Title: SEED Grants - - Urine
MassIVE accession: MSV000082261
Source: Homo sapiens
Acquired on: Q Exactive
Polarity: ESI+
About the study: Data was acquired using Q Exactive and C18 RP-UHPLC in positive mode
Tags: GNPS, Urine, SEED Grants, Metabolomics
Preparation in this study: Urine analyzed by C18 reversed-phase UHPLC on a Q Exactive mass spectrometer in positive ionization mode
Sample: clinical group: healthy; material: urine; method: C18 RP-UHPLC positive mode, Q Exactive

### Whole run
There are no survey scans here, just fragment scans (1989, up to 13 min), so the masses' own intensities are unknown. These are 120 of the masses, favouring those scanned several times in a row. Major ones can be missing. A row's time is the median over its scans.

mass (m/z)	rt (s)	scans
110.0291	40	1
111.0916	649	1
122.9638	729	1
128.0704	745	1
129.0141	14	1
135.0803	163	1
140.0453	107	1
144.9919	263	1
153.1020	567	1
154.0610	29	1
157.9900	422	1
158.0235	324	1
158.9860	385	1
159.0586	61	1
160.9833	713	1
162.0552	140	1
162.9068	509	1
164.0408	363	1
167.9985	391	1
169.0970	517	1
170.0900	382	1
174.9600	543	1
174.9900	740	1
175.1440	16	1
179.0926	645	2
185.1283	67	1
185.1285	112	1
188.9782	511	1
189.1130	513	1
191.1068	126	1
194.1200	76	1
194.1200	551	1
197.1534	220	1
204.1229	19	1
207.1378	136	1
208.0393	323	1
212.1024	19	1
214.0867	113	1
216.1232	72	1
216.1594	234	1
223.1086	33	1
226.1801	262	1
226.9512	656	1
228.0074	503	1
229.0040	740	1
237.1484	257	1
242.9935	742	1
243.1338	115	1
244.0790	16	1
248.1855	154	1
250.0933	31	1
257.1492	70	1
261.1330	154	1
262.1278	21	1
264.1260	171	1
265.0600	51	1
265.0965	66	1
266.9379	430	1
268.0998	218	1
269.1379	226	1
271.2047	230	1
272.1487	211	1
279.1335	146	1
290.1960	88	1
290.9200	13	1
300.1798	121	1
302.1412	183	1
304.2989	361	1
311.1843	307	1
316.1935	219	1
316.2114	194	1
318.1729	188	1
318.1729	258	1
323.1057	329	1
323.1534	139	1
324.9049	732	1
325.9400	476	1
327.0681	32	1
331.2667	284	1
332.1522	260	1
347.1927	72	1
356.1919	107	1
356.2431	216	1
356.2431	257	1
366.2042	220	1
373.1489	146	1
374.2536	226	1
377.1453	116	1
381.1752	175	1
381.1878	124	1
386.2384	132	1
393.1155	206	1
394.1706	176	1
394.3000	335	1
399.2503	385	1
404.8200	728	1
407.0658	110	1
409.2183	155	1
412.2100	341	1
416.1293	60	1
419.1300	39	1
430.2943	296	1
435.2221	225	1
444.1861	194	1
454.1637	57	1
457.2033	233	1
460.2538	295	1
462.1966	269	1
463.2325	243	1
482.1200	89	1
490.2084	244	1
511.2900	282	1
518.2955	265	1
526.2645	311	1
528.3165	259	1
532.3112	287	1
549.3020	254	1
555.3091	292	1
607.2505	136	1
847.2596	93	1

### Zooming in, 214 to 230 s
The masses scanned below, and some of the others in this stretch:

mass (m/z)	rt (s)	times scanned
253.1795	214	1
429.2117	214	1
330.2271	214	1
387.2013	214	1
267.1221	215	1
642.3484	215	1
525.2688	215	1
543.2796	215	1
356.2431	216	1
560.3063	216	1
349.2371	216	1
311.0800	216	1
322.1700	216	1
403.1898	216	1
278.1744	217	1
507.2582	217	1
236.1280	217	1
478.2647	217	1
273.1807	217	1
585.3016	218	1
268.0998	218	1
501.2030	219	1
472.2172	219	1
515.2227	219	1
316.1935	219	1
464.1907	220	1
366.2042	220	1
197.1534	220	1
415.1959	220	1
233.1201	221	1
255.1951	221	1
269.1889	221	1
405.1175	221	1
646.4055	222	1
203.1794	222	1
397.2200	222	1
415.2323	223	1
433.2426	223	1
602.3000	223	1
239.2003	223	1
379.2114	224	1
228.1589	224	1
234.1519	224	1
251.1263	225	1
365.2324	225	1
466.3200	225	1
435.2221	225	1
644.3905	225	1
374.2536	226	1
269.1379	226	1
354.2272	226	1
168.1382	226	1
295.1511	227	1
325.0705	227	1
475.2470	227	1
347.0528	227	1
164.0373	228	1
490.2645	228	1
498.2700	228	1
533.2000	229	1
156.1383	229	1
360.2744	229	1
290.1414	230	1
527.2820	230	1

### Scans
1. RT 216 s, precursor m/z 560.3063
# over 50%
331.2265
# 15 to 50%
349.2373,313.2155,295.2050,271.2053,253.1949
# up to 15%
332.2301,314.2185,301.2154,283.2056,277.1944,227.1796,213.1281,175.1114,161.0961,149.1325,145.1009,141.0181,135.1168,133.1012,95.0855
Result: Ion C27H46NO11+, likely [M+NH4]+ of C27H42O11; structure open. (p = 0.92). Likely class: Steroids and steroid derivatives.
Possible structures for C27H42O11 [M+NH4]+ (probability):
  CC12CCC(OC3OC(C(=O)O)C(O)C(O)C3O)CC1CCC1C2C(O)CC2(C)C1CCC2(O)C(=O)CO (12%)
  Cortolone-3-glucuronide, CC12CC(OC3OC(C(=O)O)C(O)C(O)C3O)CCC1CCC1C2C(=O)CC2(C)C1CCC2(O)C(O)CO (9%)
  none of these (79%)
Peak assignments:
  141.0181 C6H5O4+
  253.1949 C19H25+
  271.2053 C19H27O+
  277.1944 C21H25+
  283.2056 C20H27O+
  295.2050 C21H27O+
  301.2154 C20H29O2+
  331.2265 C21H31O3+
  349.2373 C21H33O4+

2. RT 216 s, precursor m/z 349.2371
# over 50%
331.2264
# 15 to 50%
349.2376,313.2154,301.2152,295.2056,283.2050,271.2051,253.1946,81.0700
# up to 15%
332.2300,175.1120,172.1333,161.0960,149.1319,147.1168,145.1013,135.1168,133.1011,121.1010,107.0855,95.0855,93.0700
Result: The ion is C21H33O4+. (p = 1.00). Likely class: Steroids and steroid derivatives. Possibly formed in the source.
Peak assignments:
  81.0700 C6H9+
  93.0700 C7H9+
  95.0855 C7H11+
  107.0855 C8H11+
  121.1010 C9H13+
  133.1011 C10H13+
  135.1168 C10H15+
  145.1013 C11H13+
  147.1168 C11H15+
  149.1319 C11H17+
  161.0960 C11H13O+
  175.1120 C12H15O+
  253.1946 C19H25+
  271.2051 C19H27O+ (C2H6O3 lost)
  283.2050 C20H27O+
  295.2056 C21H27O+ (3 H2O lost)
  301.2152 C20H29O2+ (CH4O2 lost)
  313.2154 C21H29O2+ (2 H2O lost)
  331.2264 C21H31O3+ (H2O lost)
  349.2376 precursor

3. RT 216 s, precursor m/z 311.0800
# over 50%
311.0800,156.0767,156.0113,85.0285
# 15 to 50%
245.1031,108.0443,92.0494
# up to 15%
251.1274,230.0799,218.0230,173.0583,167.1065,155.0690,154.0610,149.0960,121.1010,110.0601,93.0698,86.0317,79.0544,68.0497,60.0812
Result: C12H14N4O4S, [M+H]+: Sulfadimethoxine or an isomer (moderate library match). COc1cc(NS(=O)(=O)c2ccc(N)cc2)nc(OC)n1 The spectrum does not separate it from Sulfadoxine (COc1ncnc(NS(=O)(=O)c2ccc(N)cc2)c1OC).
Peak assignments:
  92.0494 C6H6N+
  108.0443 C6H6NO+
  110.0601 C6H8NO+
  154.0610 C6H8N3O2+
  156.0113 C6H6NO2S+
  156.0767 C6H10N3O2+
  218.0230 C6H8N3O4S+ (C6H7N lost)
  245.1031 C12H13N4O2+ (H2O2S lost)
  311.0800 precursor

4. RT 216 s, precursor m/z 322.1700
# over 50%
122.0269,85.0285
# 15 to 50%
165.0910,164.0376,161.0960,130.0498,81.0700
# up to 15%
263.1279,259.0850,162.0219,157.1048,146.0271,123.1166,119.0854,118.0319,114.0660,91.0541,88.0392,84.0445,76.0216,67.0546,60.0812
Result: By mass alone: 130.0498 C5H8NO3+, 123.1166 C9H15+, 119.0854 C9H11+, 91.0541 C7H7+, 88.0392 C3H6NO2+, 85.0285 C4H5O2+, 84.0445 C4H6NO+, 81.0700 C6H9+, 67.0546 C5H7+, 60.0812 C3H10N+. Possible markers: 85.0285 (the acylcarnitine marker). No formula scored well. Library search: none.

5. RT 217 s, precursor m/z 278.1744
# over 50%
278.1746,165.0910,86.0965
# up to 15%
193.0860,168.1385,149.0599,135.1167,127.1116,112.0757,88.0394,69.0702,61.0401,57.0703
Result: Best ion formula, uncertain: C16H24NO3+. (p = 0.77).
Peak assignments:
  69.0702 C5H9+
  86.0965 C5H12N+
  112.0757 C6H10NO+
  135.1167 C10H15+
  149.0599 C9H9O2+
  165.0910 C10H13O2+
  168.1385 C10H18NO+
  193.0860 C11H13O3+ (C5H11N lost)
  278.1746 precursor

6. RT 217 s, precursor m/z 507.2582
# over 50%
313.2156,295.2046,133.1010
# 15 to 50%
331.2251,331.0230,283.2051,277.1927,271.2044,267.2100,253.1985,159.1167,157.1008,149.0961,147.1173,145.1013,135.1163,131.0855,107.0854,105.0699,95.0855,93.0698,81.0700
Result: Elutes with scan 1, and the two masses fit one molecule, C27H42O11, as [M+NH4]+ there and [M+H-2H2O]+ here. So this ion is probably C27H39O9+.
Possible structures (probability):
  Cortolone-3-glucuronide, CC12CC(OC3OC(C(=O)O)C(O)C(O)C3O)CCC1CCC1C2C(=O)CC2(C)C1CCC2(O)C(O)CO as [M+H-2H2O]+ (18%)
  CC12CCC(OC3OC(C(=O)O)C(O)C(O)C3O)CC1CCC1C2C(O)CC2(C)C1CCC2(O)C(=O)CO as [M+H-2H2O]+ (11%)
  CC12CC(=O)C3C(CCC4CC(OC5OC(C(=O)O)C(O)C(O)C5O)CCC43C)C1CCC2C(=O)CO as [M+H-H2O]+ (6%)
  CC12CC(=O)C3C(CCC4CC(O)CCC43C)C1CCC2C(=O)COC1OC(C(=O)O)C(O)C(O)C1O as [M+H-H2O]+ (4%)
  none of these (61%)
Peak assignments:
  81.0700 C6H9+
  93.0698 C7H9+
  95.0855 C7H11+
  105.0699 C8H9+
  107.0854 C8H11+
  131.0855 C10H11+
  133.1010 C10H13+
  135.1163 C10H15+
  145.1013 C11H13+
  147.1173 C11H15+
  149.0961 C10H13O+
  157.1008 C12H13+
  159.1167 C12H15+
  267.2100 C20H27+
  271.2044 C19H27O+
  283.2051 C20H27O+
  295.2046 C21H27O+
  313.2156 C21H29O2+

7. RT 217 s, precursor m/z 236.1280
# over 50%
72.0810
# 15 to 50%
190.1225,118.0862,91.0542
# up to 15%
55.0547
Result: C13H17NO3, [M+H]+, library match (level 2). SMILES CC(C)C(NC(=O)Cc1ccccc1)C(=O)O.
Peak assignments:
  55.0547 C4H7+
  72.0810 C4H10N+ valine immonium
  91.0542 C7H7+ benzyl/tropylium
  118.0862 C5H12NO2+
  190.1225 C12H16NO+ (CH2O2 lost)

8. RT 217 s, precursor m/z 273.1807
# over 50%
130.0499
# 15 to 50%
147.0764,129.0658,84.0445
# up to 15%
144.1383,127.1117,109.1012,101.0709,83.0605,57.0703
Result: [M+H]+ of C13H24N2O4; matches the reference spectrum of CCCCCCCC(=O)NC(CCC(N)=O)C(=O)O.
Peak assignments:
  57.0703 C4H9+
  83.0605 C4H7N2+
  84.0445 C4H6NO+
  101.0709 C4H9N2O+
  109.1012 C8H13+
  127.1117 C8H15O+
  129.0658 C5H9N2O2+
  130.0499 C5H8NO3+
  144.1383 C8H18NO+
  147.0764 C5H11N2O3+

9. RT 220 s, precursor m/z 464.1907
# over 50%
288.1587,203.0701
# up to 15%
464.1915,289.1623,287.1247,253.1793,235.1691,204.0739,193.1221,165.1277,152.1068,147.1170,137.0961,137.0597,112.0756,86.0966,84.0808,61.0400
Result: Ion C23H30NO9+, likely [M+H]+ of C23H29NO9; structure open. (p = 0.95). Likely class: Organooxygen compounds.
Possible structures for C23H29NO9 [M+H]+ (probability):
  COc1cc(C=CC=CC(=O)N2CCCCC2)ccc1OC1OC(C(=O)O)C(O)C(O)C1O (in silico) (21%)
  COc1ccc(C=CC=CC(=O)N2CCCCC2)cc1OC1OC(C(=O)O)C(O)C(O)C1O (in silico) (3%)
  none of these (76%)
Peak assignments:
  112.0756 C6H10NO+
  137.0597 C8H9O2+
  137.0961 C9H13O+
  147.1170 C11H15+
  152.1068 C9H14NO+
  203.0701 C12H11O3+
  235.1691 C15H23O2+
  253.1793 C15H25O3+
  288.1587 C17H22NO3+
  464.1915 precursor

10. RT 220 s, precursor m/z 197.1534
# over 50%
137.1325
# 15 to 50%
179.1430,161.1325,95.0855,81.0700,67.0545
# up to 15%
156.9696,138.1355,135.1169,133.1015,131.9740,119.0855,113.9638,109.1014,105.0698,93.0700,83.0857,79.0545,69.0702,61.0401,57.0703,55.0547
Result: The ion is C12H21O2+. (p = 1.00).
Peak assignments:
  55.0547 C4H7+
  57.0703 C4H9+
  67.0545 C5H7+
  69.0702 C5H9+
  81.0700 C6H9+
  83.0857 C6H11+
  93.0700 C7H9+
  95.0855 C7H11+
  105.0698 C8H9+
  109.1014 C8H13+ (C4H8O2 lost)
  119.0855 C9H11+
  133.1015 C10H13+
  135.1169 C10H15+ (C2H6O2 lost)
  137.1325 C10H17+ (C2H4O2 lost)
  161.1325 C12H17+ (2 H2O lost)
  179.1430 C12H19O+ (H2O lost)

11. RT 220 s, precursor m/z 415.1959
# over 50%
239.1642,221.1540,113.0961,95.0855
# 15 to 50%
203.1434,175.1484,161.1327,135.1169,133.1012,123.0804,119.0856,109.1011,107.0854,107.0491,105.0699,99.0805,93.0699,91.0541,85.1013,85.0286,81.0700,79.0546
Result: The ion is C20H31O9+. (p = 1.00).
Peak assignments:
  79.0546 C6H7+
  81.0700 C6H9+
  85.0286 C4H5O2+
  85.1013 C6H13+
  91.0541 C7H7+
  93.0699 C7H9+
  95.0855 C7H11+
  99.0805 C6H11O+
  105.0699 C8H9+
  107.0491 C7H7O+
  107.0854 C8H11+
  109.1011 C8H13+
  113.0961 C7H13O+
  119.0856 C9H11+
  123.0804 C8H11O+
  133.1012 C10H13+
  135.1169 C10H15+
  161.1327 C12H17+
  175.1484 C13H19+
  203.1434 C14H19O+
  221.1540 C14H21O2+
  239.1642 C14H23O3+

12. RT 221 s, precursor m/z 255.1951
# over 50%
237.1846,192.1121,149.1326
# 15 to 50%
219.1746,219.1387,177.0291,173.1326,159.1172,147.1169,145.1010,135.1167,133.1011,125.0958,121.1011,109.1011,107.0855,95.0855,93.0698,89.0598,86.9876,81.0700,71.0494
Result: Ion C15H27O3+, likely [M+H]+ of C15H26O3; structure open. (p = 0.91).
Peak assignments:
  71.0494 C4H7O+
  81.0700 C6H9+
  93.0698 C7H9+
  95.0855 C7H11+
  107.0855 C8H11+
  109.1011 C8H13+
  121.1011 C9H13+
  125.0958 C8H13O+
  133.1011 C10H13+
  135.1167 C10H15+
  149.1326 C11H17+
  159.1172 C12H15+
  173.1326 C13H17+
  219.1746 C15H23O+ (2 H2O lost)
  237.1846 C15H25O2+ (H2O lost)

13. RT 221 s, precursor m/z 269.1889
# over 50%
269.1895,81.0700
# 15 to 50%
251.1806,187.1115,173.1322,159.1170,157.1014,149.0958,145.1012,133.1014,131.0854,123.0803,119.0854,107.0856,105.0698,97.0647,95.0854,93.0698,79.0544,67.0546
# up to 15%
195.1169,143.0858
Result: The ion is C19H25O+. Possibly formed in the source. (p = 0.93).
Peak assignments:
  67.0546 C5H7+
  79.0544 C6H7+
  81.0700 C6H9+
  93.0698 C7H9+
  95.0854 C7H11+
  97.0647 C6H9O+
  105.0698 C8H9+
  107.0856 C8H11+
  119.0854 C9H11+
  123.0803 C8H11O+
  131.0854 C10H11+
  133.1014 C10H13+
  143.0858 C11H11+
  145.1012 C11H13+
  149.0958 C10H13O+
  157.1014 C12H13+
  159.1170 C12H15+
  173.1322 C13H17+ (C6H8O lost)
  187.1115 C13H15O+ (C6H10 lost)
  195.1169 C15H15+ (C4H10O lost)
  269.1895 precursor

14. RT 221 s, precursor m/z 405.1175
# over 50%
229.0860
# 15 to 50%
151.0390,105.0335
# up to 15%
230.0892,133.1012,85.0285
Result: Ion C20H21O9+, likely [M+H]+ of C20H20O9; structure open. (p = 0.99).
Possible structures for C20H20O9 [M+H]+ (probability):
  COc1ccc(C(=O)c2ccccc2)c(OC2OC(C(=O)O)C(O)C(O)C2O)c1 (in silico) (20%)
  none of these (80%)
Peak assignments:
  85.0285 C4H5O2+
  105.0335 C7H5O+
  133.1012 C10H13+
  151.0390 C8H7O3+
  229.0860 C14H13O3+

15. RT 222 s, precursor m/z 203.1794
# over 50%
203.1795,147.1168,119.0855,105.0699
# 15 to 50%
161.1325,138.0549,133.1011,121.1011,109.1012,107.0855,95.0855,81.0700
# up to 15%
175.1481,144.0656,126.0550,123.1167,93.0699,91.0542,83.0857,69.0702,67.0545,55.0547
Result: The ion is C15H23+. (p = 1.00).
Peak assignments:
  55.0547 C4H7+
  67.0545 C5H7+
  69.0702 C5H9+
  81.0700 C6H9+
  83.0857 C6H11+
  91.0542 C7H7+
  93.0699 C7H9+
  95.0855 C7H11+
  105.0699 C8H9+ (C7H14 lost)
  107.0855 C8H11+ (C7H12 lost)
  109.1012 C8H13+ (C7H10 lost)
  119.0855 C9H11+ (C6H12 lost)
  121.1011 C9H13+ (C6H10 lost)
  123.1167 C9H15+ (C6H8 lost)
  133.1011 C10H13+ (C5H10 lost)
  147.1168 C11H15+ (C4H8 lost)
  161.1325 C12H17+ (C3H6 lost)
  175.1481 C13H19+ (C2H4 lost)
  203.1795 precursor

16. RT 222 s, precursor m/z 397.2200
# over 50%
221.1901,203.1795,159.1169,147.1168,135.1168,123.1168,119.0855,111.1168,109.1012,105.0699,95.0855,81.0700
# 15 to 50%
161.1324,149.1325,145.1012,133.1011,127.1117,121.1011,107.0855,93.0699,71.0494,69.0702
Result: The ion is C21H33O7+. (p = 1.00).
Peak assignments:
  69.0702 C5H9+
  71.0494 C4H7O+
  81.0700 C6H9+
  93.0699 C7H9+
  95.0855 C7H11+
  105.0699 C8H9+
  107.0855 C8H11+
  109.1012 C8H13+
  111.1168 C8H15+
  119.0855 C9H11+
  121.1011 C9H13+
  123.1168 C9H15+
  127.1117 C8H15O+
  133.1011 C10H13+
  135.1168 C10H15+
  145.1012 C11H13+
  147.1168 C11H15+
  149.1325 C11H17+
  159.1169 C12H15+
  161.1324 C12H17+
  203.1795 C15H23+
  221.1901 C15H25O+

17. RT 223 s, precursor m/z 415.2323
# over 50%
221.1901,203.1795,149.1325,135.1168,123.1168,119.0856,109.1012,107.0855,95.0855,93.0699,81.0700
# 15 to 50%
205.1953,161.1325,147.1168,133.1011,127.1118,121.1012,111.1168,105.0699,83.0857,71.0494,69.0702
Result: The ion is C21H35O8+. (p = 0.99).
Peak assignments:
  69.0702 C5H9+
  71.0494 C4H7O+
  81.0700 C6H9+
  83.0857 C6H11+
  93.0699 C7H9+
  95.0855 C7H11+
  105.0699 C8H9+
  107.0855 C8H11+
  109.1012 C8H13+
  111.1168 C8H15+
  119.0856 C9H11+
  121.1012 C9H13+
  123.1168 C9H15+
  127.1118 C8H15O+
  133.1011 C10H13+
  135.1168 C10H15+
  147.1168 C11H15+
  149.1325 C11H17+
  161.1325 C12H17+
  203.1795 C15H23+
  205.1953 C15H25+
  221.1901 C15H25O+

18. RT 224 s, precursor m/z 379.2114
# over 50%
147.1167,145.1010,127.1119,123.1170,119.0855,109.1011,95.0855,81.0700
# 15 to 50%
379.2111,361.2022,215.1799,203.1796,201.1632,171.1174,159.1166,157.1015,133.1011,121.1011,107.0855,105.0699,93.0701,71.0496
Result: The ion is C21H31O6+. (p = 1.00).
Peak assignments:
  71.0496 C4H7O+
  81.0700 C6H9+
  93.0701 C7H9+
  95.0855 C7H11+
  105.0699 C8H9+
  107.0855 C8H11+
  109.1011 C8H13+
  119.0855 C9H11+
  121.1011 C9H13+
  123.1170 C9H15+
  127.1119 C8H15O+
  133.1011 C10H13+
  145.1010 C11H13+
  147.1167 C11H15+
  157.1015 C12H13+
  159.1166 C12H15+
  171.1174 C13H15+
  201.1632 C15H21+
  203.1796 C15H23+
  215.1799 C16H23+
  361.2022 C21H29O5+ (H2O lost)
  379.2111 precursor

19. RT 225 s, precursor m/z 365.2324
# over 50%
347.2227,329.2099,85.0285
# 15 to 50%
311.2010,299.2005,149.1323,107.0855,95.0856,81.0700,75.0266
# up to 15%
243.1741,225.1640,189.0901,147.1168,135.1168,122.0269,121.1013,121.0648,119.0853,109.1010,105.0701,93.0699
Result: The ion is C21H33O5+. (p = 1.00). Likely class: Steroids and steroid derivatives.
Peak assignments:
  81.0700 C6H9+
  85.0285 C4H5O2+
  93.0699 C7H9+
  95.0856 C7H11+
  105.0701 C8H9+
  107.0855 C8H11+
  109.1010 C8H13+
  119.0853 C9H11+
  121.0648 C8H9O+
  121.1013 C9H13+
  135.1168 C10H15+
  147.1168 C11H15+
  149.1323 C11H17+
  189.0901 C12H13O2+
  243.1741 C17H23O+
  299.2005 C20H27O2+
  311.2010 C21H27O2+ (3 H2O lost)
  329.2099 C21H29O3+ (2 H2O lost)
  347.2227 C21H31O4+ (H2O lost)

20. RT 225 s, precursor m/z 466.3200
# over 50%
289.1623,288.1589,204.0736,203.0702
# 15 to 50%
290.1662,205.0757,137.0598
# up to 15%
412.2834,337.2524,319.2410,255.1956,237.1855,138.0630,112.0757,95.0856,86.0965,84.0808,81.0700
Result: By mass alone: 112.0757 C6H10NO+, 86.0965 C5H12N+, 84.0808 C5H10N+. No formula scored well. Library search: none.

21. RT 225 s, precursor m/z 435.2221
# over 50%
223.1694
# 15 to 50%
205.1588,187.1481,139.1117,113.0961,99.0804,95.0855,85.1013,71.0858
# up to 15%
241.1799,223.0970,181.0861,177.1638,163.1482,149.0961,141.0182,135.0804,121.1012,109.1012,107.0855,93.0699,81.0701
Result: Ion C20H35O10+, likely [M+H]+ of C20H34O10; structure open. (p = 0.92). Likely class: Fatty Acyls.
Peak assignments:
  71.0858 C5H11+
  81.0701 C6H9+
  85.1013 C6H13+
  93.0699 C7H9+
  95.0855 C7H11+
  99.0804 C6H11O+
  107.0855 C8H11+
  109.1012 C8H13+
  113.0961 C7H13O+
  121.1012 C9H13+
  135.0804 C9H11O+
  139.1117 C9H15O+
  141.0182 C6H5O4+
  149.0961 C10H13O+
  163.1482 C12H19+
  177.1638 C13H21+
  181.0861 C10H13O3+
  187.1481 C14H19+
  205.1588 C14H21O+
  223.0970 C12H15O4+
  223.1694 C14H23O2+
  241.1799 C14H25O3+

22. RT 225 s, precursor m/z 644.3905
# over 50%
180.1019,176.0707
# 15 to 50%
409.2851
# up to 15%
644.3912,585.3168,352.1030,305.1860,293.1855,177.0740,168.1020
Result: Tentative formulas, best first: C35H54N3O8+, score 0.15. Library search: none.

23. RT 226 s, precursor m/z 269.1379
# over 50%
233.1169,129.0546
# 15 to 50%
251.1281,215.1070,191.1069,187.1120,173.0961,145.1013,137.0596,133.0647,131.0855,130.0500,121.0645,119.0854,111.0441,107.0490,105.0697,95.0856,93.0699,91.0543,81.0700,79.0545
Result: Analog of Verrucarol (CC1=CC2OC3CC(O)C(C)(C2(CO)CC1)C31CO1); mass difference +1.9793, +O -CH2. Formula C14H20O5, [M+H]+. The formula is firmer than the structure.
Peak assignments:
  79.0545 C6H7+
  81.0700 C6H9+
  91.0543 C7H7+
  93.0699 C7H9+
  95.0856 C7H11+
  105.0697 C8H9+
  107.0490 C7H7O+
  111.0441 C6H7O2+
  119.0854 C9H11+
  121.0645 C8H9O+
  129.0546 C6H9O3+
  131.0855 C10H11+
  133.0647 C9H9O+
  137.0596 C8H9O2+
  145.1013 C11H13+
  173.0961 C12H13O+
  187.1120 C13H15O+
  191.1069 C12H15O2+ (C2H6O3 lost)
  215.1070 C14H15O2+ (3 H2O lost)
  233.1169 C14H17O3+ (2 H2O lost)
  251.1281 C14H19O4+ (H2O lost)

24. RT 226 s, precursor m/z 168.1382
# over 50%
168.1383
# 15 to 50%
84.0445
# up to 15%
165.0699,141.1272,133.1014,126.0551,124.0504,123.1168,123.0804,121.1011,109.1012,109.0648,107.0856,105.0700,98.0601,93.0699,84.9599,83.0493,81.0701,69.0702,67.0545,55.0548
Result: The ion is C10H18NO+. (p = 1.00).
Possible structures for C10H19NO2 [M+H-H2O]+ (probability):
  Atagabalin, CC1CC(CN)(CC(=O)O)CC1C (10%)
  none of these (90%)
Peak assignments:
  55.0548 C4H7+
  67.0545 C5H7+
  69.0702 C5H9+ (C5H9NO lost)
  81.0701 C6H9+ (C4H9NO lost)
  83.0493 C5H7O+ (C5H11N lost)
  84.0445 C4H6NO+ (C6H12 lost)
  93.0699 C7H9+ (C3H9NO lost)
  98.0601 C5H8NO+ (C5H10 lost)
  105.0700 C8H9+
  107.0856 C8H11+ (C2H7NO lost)
  109.0648 C7H9O+ (C3H9N lost)
  109.1012 C8H13+ (C2H5NO lost)
  121.1011 C9H13+ (CH5NO lost)
  123.0804 C8H11O+ (C2H7N lost)
  123.1168 C9H15+ (CH3NO lost)
  133.1014 C10H13+ (H2O + NH3 lost)
  141.1272 C9H17O+ (HCN lost)
  168.1383 precursor

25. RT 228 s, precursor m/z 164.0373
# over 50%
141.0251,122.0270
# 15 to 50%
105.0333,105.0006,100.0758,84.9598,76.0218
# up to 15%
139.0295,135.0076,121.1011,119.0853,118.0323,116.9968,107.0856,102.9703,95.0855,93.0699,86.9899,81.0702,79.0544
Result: Best ion formula, uncertain: C5H10NO3S+. This spectrum alone may not be enough to confirm it. (p = 0.83).
Possible structures for C5H9NO3S [M+H]+ (probability):
  N-acetyl-l-cysteine, CC(=O)NC(CS)C(=O)O (31%)
  S-Acetyl-Cysteine, CC(=O)SCC(N)C(=O)O (5%)
  none of these (64%)
Peak assignments:
  76.0218 C2H6NS+ (C3H4O3 lost)
  86.9899 C3H3OS+ (C2H7NO2 lost)
  100.0758 C5H10NO+ (O2S lost)
  105.0006 C3H5O2S+ (C2H5NO lost)
  118.0323 C4H8NOS+ (CH2O2 lost)
  122.0270 C3H8NO2S+ (C2H2O lost)

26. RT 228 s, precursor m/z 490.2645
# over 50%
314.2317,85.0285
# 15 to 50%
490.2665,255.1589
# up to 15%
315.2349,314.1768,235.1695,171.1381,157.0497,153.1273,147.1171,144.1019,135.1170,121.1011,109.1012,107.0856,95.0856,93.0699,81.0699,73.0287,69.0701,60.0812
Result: The ion is C23H40NO10+. (p = 0.94).
Peak assignments:
  60.0812 C3H10N+
  69.0701 C5H9+
  85.0285 C4H5O2+
  121.1011 C9H13+
  135.1170 C10H15+
  144.1019 C7H14NO2+
  153.1273 C10H17O+
  157.0497 C7H9O4+
  171.1381 C10H19O2+
  235.1695 C15H23O2+
  255.1589 C14H23O4+
  314.2317 C17H32NO4+
  490.2665 precursor

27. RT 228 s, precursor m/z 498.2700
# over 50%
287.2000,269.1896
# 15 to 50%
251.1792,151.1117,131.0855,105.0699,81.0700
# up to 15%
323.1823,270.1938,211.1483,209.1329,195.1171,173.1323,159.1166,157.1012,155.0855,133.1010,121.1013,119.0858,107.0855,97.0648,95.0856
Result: Ion C25H40NO9+, likely [M+NH4]+ of C25H36O9; structure open. (p = 0.98). Likely class: Steroids and steroid derivatives.
Peak assignments:
  81.0700 C6H9+
  95.0856 C7H11+
  97.0648 C6H9O+
  105.0699 C8H9+
  107.0855 C8H11+
  119.0858 C9H11+
  121.1013 C9H13+
  131.0855 C10H11+
  133.1010 C10H13+
  151.1117 C10H15O+
  155.0855 C12H11+
  157.1012 C12H13+
  159.1166 C12H15+
  173.1323 C13H17+
  195.1171 C15H15+
  209.1329 C16H17+
  211.1483 C16H19+
  251.1792 C19H23+
  269.1896 C19H25O+
  287.2000 C19H27O2+

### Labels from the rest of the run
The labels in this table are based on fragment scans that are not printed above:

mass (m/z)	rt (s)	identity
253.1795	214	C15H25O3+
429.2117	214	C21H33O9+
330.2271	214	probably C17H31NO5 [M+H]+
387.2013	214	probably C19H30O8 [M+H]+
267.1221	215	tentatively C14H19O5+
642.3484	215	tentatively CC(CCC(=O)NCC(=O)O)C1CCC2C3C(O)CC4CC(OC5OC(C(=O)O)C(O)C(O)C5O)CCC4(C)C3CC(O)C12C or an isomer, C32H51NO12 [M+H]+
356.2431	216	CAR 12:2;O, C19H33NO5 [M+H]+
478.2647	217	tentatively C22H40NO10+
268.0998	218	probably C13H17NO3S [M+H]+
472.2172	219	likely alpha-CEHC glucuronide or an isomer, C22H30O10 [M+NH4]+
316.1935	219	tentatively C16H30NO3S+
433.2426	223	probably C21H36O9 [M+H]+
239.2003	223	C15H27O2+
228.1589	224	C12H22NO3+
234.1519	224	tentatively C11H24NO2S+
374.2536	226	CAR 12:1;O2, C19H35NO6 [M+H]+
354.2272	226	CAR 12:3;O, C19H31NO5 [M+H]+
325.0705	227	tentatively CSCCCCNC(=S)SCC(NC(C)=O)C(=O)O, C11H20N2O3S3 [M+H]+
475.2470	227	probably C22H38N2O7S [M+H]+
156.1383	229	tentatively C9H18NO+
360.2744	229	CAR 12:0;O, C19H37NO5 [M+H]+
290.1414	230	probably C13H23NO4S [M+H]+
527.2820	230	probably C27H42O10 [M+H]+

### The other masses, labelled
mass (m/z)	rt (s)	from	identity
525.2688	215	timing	probably [M+H-H2O]+ of the molecule that gives 560.3063 (C27H42O11)
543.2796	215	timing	probably [M+H]+ of the molecule that gives 560.3063 (C27H42O11)
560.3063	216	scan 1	probably C27H42O11 [M+NH4]+
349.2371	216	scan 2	C21H33O4+
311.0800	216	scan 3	tentatively Sulfadimethoxine or an isomer, C12H14N4O4S [M+H]+, often an added standard
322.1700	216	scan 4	unknown
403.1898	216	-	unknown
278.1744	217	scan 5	tentatively C16H24NO3+
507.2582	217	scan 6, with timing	probably [M+H-2H2O]+ of the molecule that gives 560.3063 (C27H42O11)
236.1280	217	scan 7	putatively CC(C)C(NC(=O)Cc1ccccc1)C(=O)O, C13H17NO3 [M+H]+
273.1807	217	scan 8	putatively CCCCCCCC(=O)NC(CCC(N)=O)C(=O)O, C13H24N2O4 [M+H]+
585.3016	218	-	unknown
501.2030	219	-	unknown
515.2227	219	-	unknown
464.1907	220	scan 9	probably C23H29NO9 [M+H]+
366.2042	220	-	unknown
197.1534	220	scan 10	C12H21O2+
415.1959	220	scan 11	C20H31O9+
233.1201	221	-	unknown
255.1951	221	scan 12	probably C15H26O3 [M+H]+
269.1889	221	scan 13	C19H25O+
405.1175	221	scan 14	probably C20H20O9 [M+H]+
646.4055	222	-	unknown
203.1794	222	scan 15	C15H23+
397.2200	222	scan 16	C21H33O7+
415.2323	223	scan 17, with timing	probably [M+H-H2O]+ of the molecule that gives 433.2426 (C21H36O9)
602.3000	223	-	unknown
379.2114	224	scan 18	C21H31O6+
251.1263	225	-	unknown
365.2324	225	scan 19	C21H33O5+
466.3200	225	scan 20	unknown
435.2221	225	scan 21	probably C20H34O10 [M+H]+
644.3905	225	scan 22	unknown
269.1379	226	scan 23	probably C14H20O5 [M+H]+
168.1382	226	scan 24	C10H18NO+
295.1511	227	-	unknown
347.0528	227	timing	probably [M+Na]+ of the molecule that gives 325.0705 (tentatively CSCCCCNC(=S)SCC(NC(C)=O)C(=O)O)
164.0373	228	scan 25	tentatively C5H10NO3S+
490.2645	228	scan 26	C23H40NO10+
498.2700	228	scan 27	probably C25H36O9 [M+NH4]+
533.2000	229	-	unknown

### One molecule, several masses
- At 216 s, 4 masses probably come from one molecule, C27H42O11: 560.3063 [M+NH4]+, 543.2796 [M+H]+, 525.2688 [M+H-H2O]+ and 507.2582 [M+H-2H2O]+.
- At 223 s, 2 masses probably come from one molecule, C21H36O9: 433.2426 [M+H]+ and 415.2323 [M+H-H2O]+.
- At 227 s, 2 masses probably come from one molecule, tentatively CSCCCCNC(=S)SCC(NC(C)=O)C(=O)O (C11H20N2O3S3): 325.0705 [M+H]+ and 347.0528 [M+Na]+.